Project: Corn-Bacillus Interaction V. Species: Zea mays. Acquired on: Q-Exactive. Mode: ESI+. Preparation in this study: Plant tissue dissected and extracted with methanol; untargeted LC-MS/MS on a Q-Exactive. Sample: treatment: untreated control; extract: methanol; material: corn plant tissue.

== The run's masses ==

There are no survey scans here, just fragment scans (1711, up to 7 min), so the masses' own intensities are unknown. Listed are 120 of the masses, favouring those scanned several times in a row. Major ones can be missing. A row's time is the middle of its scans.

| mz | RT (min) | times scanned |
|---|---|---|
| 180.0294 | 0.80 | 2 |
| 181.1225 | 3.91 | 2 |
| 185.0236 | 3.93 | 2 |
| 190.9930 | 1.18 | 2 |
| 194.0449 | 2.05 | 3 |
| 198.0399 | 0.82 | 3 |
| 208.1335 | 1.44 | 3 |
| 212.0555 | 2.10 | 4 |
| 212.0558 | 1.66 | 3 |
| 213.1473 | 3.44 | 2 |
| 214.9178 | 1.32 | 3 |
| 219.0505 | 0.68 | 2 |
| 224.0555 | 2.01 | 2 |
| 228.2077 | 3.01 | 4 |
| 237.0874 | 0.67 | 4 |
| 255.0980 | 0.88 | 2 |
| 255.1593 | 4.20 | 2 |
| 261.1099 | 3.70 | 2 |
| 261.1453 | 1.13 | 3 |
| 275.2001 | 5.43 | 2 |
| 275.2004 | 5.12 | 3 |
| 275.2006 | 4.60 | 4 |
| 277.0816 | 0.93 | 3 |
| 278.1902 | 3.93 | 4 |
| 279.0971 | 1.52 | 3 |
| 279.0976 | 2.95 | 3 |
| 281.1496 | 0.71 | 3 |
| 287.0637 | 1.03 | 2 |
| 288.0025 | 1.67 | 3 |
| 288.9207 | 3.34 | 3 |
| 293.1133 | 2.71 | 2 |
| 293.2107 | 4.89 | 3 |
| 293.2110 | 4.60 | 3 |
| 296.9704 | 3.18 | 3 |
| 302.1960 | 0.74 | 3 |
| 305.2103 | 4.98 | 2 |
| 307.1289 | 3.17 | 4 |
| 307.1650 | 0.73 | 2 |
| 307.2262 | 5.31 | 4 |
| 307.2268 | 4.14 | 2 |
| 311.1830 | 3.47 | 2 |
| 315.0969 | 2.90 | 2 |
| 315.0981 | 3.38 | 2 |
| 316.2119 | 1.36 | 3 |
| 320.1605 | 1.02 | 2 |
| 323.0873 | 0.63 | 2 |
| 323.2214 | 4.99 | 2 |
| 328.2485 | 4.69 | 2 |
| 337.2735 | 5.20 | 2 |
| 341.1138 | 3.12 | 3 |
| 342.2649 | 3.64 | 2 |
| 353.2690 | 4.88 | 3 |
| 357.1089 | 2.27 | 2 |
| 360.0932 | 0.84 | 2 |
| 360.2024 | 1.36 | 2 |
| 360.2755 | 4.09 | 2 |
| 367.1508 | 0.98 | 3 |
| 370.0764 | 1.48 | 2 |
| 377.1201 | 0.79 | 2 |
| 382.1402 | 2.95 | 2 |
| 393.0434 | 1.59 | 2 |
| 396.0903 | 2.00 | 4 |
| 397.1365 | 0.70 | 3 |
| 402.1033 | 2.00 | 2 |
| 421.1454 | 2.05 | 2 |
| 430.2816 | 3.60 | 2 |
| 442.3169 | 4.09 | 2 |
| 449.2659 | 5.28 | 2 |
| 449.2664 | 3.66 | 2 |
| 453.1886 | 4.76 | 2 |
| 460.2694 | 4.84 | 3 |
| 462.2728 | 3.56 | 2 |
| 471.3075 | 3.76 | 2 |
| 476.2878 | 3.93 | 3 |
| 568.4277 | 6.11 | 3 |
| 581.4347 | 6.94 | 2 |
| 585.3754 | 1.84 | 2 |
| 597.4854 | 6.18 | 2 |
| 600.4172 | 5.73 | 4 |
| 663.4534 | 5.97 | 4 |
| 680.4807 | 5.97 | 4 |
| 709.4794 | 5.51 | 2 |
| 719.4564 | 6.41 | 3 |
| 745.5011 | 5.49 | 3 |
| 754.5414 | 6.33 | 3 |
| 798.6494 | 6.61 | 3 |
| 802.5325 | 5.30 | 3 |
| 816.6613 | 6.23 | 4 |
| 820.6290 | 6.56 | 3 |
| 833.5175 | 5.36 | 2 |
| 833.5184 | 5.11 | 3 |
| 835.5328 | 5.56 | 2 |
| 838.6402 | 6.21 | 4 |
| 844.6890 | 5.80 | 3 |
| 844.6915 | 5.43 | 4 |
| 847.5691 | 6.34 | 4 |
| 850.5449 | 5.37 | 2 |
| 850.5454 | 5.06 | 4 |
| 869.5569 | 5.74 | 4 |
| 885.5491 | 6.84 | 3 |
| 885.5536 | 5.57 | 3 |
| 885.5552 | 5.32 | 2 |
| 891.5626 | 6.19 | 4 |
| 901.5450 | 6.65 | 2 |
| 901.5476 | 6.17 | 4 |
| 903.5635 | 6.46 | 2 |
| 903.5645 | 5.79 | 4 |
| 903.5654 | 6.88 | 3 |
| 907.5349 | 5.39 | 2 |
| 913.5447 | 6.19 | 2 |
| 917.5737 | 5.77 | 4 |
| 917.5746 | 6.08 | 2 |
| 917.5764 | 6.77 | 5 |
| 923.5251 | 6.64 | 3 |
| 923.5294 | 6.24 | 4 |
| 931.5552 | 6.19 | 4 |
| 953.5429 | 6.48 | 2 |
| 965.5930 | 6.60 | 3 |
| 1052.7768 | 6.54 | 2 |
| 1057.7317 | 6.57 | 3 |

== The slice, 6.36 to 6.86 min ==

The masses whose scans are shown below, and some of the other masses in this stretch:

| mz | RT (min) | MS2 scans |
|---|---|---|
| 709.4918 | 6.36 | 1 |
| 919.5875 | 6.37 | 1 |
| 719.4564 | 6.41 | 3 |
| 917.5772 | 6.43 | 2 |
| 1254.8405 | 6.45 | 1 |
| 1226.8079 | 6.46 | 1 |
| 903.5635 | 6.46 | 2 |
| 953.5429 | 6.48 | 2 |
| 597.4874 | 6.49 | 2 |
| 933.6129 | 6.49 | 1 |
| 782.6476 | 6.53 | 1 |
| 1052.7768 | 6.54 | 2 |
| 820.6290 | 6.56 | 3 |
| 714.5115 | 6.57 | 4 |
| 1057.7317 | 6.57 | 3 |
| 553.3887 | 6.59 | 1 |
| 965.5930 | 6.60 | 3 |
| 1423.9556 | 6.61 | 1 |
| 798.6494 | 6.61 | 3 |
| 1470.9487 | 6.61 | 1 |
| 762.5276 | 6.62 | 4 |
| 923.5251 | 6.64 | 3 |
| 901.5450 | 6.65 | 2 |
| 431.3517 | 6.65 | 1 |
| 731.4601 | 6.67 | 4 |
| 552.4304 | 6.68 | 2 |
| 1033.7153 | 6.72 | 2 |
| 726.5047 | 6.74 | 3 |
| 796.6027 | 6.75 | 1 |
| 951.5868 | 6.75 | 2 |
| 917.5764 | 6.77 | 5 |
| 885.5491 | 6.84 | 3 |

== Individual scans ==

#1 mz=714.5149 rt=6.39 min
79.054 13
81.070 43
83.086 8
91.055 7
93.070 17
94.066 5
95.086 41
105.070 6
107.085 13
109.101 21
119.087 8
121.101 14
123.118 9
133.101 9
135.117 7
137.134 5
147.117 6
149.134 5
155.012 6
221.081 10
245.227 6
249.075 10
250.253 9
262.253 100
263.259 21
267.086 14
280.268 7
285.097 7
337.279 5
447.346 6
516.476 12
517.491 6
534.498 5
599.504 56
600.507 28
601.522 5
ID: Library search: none. Formula: undetermined. By mass alone: 147.117 C11H15+, 135.117 C10H15+, 133.101 C10H13+, 121.101 C9H13+, 109.101 C8H13+, 107.085 C8H11+, 105.070 C8H9+, 95.086 C7H11+, 93.070 C7H9+, 91.055 C7H7+, 83.086 C6H11+, 81.070 C6H9+, 79.054 C6H7+.

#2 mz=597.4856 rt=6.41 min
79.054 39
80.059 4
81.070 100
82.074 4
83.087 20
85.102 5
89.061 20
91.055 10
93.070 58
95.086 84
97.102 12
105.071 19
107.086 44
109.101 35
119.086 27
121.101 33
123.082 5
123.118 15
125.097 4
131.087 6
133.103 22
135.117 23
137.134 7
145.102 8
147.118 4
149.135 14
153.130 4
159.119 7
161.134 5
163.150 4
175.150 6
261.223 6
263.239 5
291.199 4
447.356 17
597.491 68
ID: Composition C39H65O4+; not identified further. Class: Glycerolipids.
Peak formulas, by exact mass:
  m/z 597.491 C39H65O4+ precursor
  m/z 261.223 C18H29O+
  m/z 147.118 C11H15+
  m/z 145.102 C11H13+
  m/z 135.117 C10H15+
  m/z 125.097 C8H13O+
  m/z 123.118 C9H15+
  m/z 121.101 C9H13+
  m/z 119.086 C9H11+
  m/z 109.101 C8H13+
  m/z 107.086 C8H11+
  m/z 105.071 C8H9+
  m/z 97.102 C7H13+
  m/z 95.086 C7H11+
  m/z 93.070 C7H9+
  m/z 91.055 C7H7+
  m/z 85.102 C6H13+
  m/z 83.087 C6H11+
  m/z 81.070 C6H9+
  m/z 79.054 C6H7+

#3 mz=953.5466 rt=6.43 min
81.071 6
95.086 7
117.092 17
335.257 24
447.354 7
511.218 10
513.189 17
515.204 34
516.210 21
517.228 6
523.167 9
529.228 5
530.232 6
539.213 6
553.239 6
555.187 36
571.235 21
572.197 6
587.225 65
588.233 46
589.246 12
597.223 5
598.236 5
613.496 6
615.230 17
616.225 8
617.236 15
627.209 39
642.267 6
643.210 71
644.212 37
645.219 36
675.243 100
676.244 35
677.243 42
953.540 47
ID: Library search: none. Formula: undetermined. By mass alone: 95.086 C7H11+, 81.071 C6H9+.

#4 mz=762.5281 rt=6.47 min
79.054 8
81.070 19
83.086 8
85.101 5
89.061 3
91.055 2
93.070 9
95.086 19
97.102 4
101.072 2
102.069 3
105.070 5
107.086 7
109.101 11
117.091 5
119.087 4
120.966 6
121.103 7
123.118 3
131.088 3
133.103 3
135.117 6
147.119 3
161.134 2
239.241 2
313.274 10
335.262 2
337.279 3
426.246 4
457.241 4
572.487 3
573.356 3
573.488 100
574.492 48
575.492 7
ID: Lipid: PG 34:3 (C40H73O10P, [M+NH4]+).
Peak formulas, by exact mass:
  m/z 573.488 C37H65O4+
  m/z 313.274 C19H37O3+
  m/z 135.117 C10H15+
  m/z 117.091 C6H13O2+
  m/z 109.101 C8H13+
  m/z 107.086 C8H11+
  m/z 105.070 C8H9+
  m/z 97.102 C7H13+
  m/z 95.086 C7H11+
  m/z 93.070 C7H9+
  m/z 85.101 C6H13+
  m/z 83.086 C6H11+
  m/z 81.070 C6H9+
  m/z 79.054 C6H7+

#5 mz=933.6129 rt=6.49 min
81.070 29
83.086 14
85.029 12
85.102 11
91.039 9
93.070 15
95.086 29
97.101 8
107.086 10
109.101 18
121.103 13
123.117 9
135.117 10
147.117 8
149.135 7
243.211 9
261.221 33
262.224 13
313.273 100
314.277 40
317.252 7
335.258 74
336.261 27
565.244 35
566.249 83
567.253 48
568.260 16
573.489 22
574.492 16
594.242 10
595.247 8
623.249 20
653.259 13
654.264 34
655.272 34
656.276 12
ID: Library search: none. Formula: undetermined. By mass alone: 147.117 C11H15+, 135.117 C10H15+, 123.117 C9H15+, 109.101 C8H13+, 107.086 C8H11+, 97.101 C7H13+, 95.086 C7H11+, 93.070 C7H9+, 91.039 C3H7O3+, 85.102 C6H13+, 85.029 C4H5O2+, 83.086 C6H11+, 81.070 C6H9+.

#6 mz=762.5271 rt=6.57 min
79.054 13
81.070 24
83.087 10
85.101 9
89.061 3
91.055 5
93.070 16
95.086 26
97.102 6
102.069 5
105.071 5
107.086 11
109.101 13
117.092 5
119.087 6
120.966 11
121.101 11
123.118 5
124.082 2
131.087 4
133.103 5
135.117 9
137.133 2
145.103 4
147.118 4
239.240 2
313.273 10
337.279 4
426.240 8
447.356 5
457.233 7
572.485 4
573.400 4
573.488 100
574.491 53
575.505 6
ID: phosphatidylglycerol (or its isomer BMP); PG 34:3; C40H73O10P; [M+NH4]+. Sum composition; the individual chains are not resolved.
Peak formulas, by exact mass:
  m/z 575.505 C37H67O4+
  m/z 573.488 C37H65O4+
  m/z 572.485 C33H66NO6+
  m/z 313.273 C19H37O3+
  m/z 135.117 C10H15+
  m/z 123.118 C9H15+
  m/z 121.101 C9H13+
  m/z 119.087 C9H11+
  m/z 109.101 C8H13+
  m/z 107.086 C8H11+
  m/z 105.071 C8H9+
  m/z 97.102 C7H13+
  m/z 95.086 C7H11+
  m/z 93.070 C7H9+
  m/z 91.055 C7H7+
  m/z 85.101 C6H13+
  m/z 83.087 C6H11+
  m/z 81.070 C6H9+
  m/z 79.054 C6H7+

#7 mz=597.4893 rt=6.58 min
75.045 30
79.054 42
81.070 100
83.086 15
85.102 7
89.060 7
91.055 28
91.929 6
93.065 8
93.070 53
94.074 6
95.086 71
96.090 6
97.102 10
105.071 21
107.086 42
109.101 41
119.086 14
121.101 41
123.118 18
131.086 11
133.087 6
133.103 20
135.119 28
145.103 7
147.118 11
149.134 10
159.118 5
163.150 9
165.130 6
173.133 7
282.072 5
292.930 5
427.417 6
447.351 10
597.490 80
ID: Composition C39H65O4+; not identified further. Class: Glycerolipids.
Peak formulas, by exact mass:
  m/z 597.490 C39H65O4+ precursor
  m/z 427.417 C27H55O3+
  m/z 173.133 C13H17+
  m/z 159.118 C12H15+
  m/z 149.134 C11H17+
  m/z 147.118 C11H15+
  m/z 131.086 C10H11+
  m/z 123.118 C9H15+
  m/z 121.101 C9H13+
  m/z 119.086 C9H11+
  m/z 109.101 C8H13+
  m/z 107.086 C8H11+
  m/z 105.071 C8H9+
  m/z 97.102 C7H13+
  m/z 95.086 C7H11+
  m/z 93.070 C7H9+
  m/z 91.055 C7H7+
  m/z 85.102 C6H13+
  m/z 83.086 C6H11+
  m/z 81.070 C6H9+
  m/z 79.054 C6H7+
  m/z 75.045 C3H7O2+

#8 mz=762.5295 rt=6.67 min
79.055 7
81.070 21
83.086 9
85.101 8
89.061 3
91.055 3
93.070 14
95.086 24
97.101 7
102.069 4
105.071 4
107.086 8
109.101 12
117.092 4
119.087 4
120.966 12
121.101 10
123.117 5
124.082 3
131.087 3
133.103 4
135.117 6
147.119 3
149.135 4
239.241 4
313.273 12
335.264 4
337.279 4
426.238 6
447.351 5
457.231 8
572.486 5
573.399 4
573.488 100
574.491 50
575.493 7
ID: PG 34:3, C40H73O10P, [M+NH4]+; phosphatidylglycerol (or its isomer BMP) by its class-specific fragments. Sum composition; the individual chains are not resolved.
Peak formulas, by exact mass:
  m/z 573.488 C37H65O4+
  m/z 572.486 C33H66NO6+
  m/z 313.273 C19H37O3+
  m/z 135.117 C10H15+
  m/z 123.117 C9H15+
  m/z 121.101 C9H13+
  m/z 109.101 C8H13+
  m/z 107.086 C8H11+
  m/z 97.101 C7H13+
  m/z 95.086 C7H11+
  m/z 93.070 C7H9+
  m/z 85.101 C6H13+
  m/z 83.086 C6H11+
  m/z 81.070 C6H9+
  m/z 79.055 C6H7+

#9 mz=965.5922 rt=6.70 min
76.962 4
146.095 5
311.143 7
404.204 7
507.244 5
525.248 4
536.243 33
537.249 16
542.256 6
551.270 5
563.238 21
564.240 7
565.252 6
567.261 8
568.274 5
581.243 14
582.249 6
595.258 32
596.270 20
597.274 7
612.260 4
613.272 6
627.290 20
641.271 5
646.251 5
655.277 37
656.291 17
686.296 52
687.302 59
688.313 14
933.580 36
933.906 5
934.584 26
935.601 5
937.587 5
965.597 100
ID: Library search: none. Formula: undetermined.

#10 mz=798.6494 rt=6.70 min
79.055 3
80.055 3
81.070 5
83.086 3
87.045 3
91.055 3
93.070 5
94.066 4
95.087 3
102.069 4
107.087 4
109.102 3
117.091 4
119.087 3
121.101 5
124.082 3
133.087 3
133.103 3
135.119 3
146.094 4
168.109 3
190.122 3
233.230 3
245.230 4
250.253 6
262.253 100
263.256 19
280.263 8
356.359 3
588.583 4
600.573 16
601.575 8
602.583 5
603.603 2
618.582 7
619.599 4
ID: Ion C46H88NO9+, likely [M+H]+ of C46H87NO9; structure open.
Peak formulas, by exact mass:
  m/z 618.582 C40H76NO3+
  m/z 600.573 C40H74NO2+
  m/z 280.263 C18H34NO+
  m/z 262.253 C18H32N+
  m/z 250.253 C17H32N+
  m/z 121.101 C9H13+
  m/z 117.091 C6H13O2+
  m/z 107.087 C8H11+
  m/z 94.066 C6H8N+
  m/z 93.070 C7H9+
  m/z 81.070 C6H9+

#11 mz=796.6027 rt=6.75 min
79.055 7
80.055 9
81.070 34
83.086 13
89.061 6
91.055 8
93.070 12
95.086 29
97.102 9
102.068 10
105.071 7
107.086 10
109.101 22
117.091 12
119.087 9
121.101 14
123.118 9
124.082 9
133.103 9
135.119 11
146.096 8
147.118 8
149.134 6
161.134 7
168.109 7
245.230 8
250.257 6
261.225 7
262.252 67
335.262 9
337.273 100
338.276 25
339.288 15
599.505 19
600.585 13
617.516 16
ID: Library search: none. Formula: undetermined. By mass alone: 121.101 C9H13+, 109.101 C8H13+, 107.086 C8H11+, 105.071 C8H9+, 97.102 C7H13+, 95.086 C7H11+, 93.070 C7H9+, 91.055 C7H7+, 89.061 C4H9O2+, 83.086 C6H11+, 81.070 C6H9+, 79.055 C6H7+.

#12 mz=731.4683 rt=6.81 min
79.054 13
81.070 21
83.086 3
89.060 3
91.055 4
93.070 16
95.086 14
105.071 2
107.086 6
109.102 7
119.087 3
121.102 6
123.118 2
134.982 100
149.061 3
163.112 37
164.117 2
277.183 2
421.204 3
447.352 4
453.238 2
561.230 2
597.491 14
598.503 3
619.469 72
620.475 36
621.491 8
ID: Ion C40H69NaO8P+, likely [M+Na]+ of C40H69O8P; structure open. Class: Glycerophospholipids.
Peak formulas, by exact mass:
  m/z 597.491 C39H65O4+
  m/z 163.112 C11H15O+
  m/z 134.982 CH5NaO4P+
  m/z 121.102 C9H13+
  m/z 107.086 C8H11+
  m/z 95.086 C7H11+
  m/z 93.070 C7H9+
  m/z 81.070 C6H9+
  m/z 79.054 C6H7+

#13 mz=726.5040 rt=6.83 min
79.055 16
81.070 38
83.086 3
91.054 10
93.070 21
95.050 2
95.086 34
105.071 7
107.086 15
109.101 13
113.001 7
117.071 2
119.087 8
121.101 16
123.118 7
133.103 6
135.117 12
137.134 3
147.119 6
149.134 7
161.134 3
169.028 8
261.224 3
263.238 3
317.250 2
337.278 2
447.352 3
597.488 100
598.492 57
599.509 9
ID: Composition C40H73NO8P+; not identified further.
Peak formulas, by exact mass:
  m/z 598.492 C35H69NO4P+
  m/z 135.117 C10H15+
  m/z 123.118 C9H15+
  m/z 121.101 C9H13+
  m/z 113.001 CH6O4P+
  m/z 109.101 C8H13+
  m/z 107.086 C8H11+
  m/z 105.071 C8H9+
  m/z 95.086 C7H11+
  m/z 93.070 C7H9+
  m/z 91.054 C7H7+
  m/z 81.070 C6H9+
  m/z 79.055 C6H7+

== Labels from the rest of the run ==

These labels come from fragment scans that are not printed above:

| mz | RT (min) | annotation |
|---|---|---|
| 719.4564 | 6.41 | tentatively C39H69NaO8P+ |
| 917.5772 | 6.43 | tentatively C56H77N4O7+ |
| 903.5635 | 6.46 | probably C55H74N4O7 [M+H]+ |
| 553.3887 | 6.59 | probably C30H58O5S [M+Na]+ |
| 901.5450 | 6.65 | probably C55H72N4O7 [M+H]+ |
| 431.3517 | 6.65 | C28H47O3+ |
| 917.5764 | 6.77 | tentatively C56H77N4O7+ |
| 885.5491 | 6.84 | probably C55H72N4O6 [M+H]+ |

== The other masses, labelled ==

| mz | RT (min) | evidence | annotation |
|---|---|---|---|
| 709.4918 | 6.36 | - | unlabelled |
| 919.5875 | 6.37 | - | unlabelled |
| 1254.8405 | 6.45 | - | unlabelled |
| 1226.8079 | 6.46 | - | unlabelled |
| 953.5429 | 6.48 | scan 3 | unlabelled |
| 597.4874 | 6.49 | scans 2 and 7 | C39H65O4+ |
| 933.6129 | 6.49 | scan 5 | unlabelled |
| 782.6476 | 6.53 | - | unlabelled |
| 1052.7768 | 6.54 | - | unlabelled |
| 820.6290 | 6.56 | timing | probably [M+Na]+ of the molecule that gives 798.6494 (C46H87NO9) |
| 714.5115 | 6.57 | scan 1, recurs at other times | unlabelled (perhaps background, or a peak's tail) |
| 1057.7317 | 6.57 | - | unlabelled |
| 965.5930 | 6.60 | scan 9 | unlabelled |
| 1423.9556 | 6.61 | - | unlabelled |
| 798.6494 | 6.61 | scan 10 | probably C46H87NO9 [M+H]+ |
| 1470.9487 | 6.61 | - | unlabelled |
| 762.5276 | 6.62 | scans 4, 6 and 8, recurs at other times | PG 34:3 or its isomer BMP, C40H73O10P [M+NH4]+ (perhaps background, or a peak's tail) |
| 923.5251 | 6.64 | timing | probably [M+Na]+ of the molecule that gives 901.5450 (C55H72N4O7) |
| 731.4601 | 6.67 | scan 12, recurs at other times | probably C40H69O8P [M+Na]+ (perhaps background, or a peak's tail) |
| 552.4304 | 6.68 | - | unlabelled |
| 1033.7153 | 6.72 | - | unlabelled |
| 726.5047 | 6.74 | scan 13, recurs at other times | C40H73NO8P+ (perhaps background, or a peak's tail) |
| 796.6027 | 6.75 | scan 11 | unlabelled |
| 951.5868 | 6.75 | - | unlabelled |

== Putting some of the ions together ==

- At 6.61 min, 2 masses probably come from one molecule, C46H87NO9: 798.6494 [M+H]+ and 820.6290 [M+Na]+.
- At 6.65 min, 2 masses probably come from one molecule, C55H72N4O7: 901.5450 [M+H]+ and 923.5251 [M+Na]+.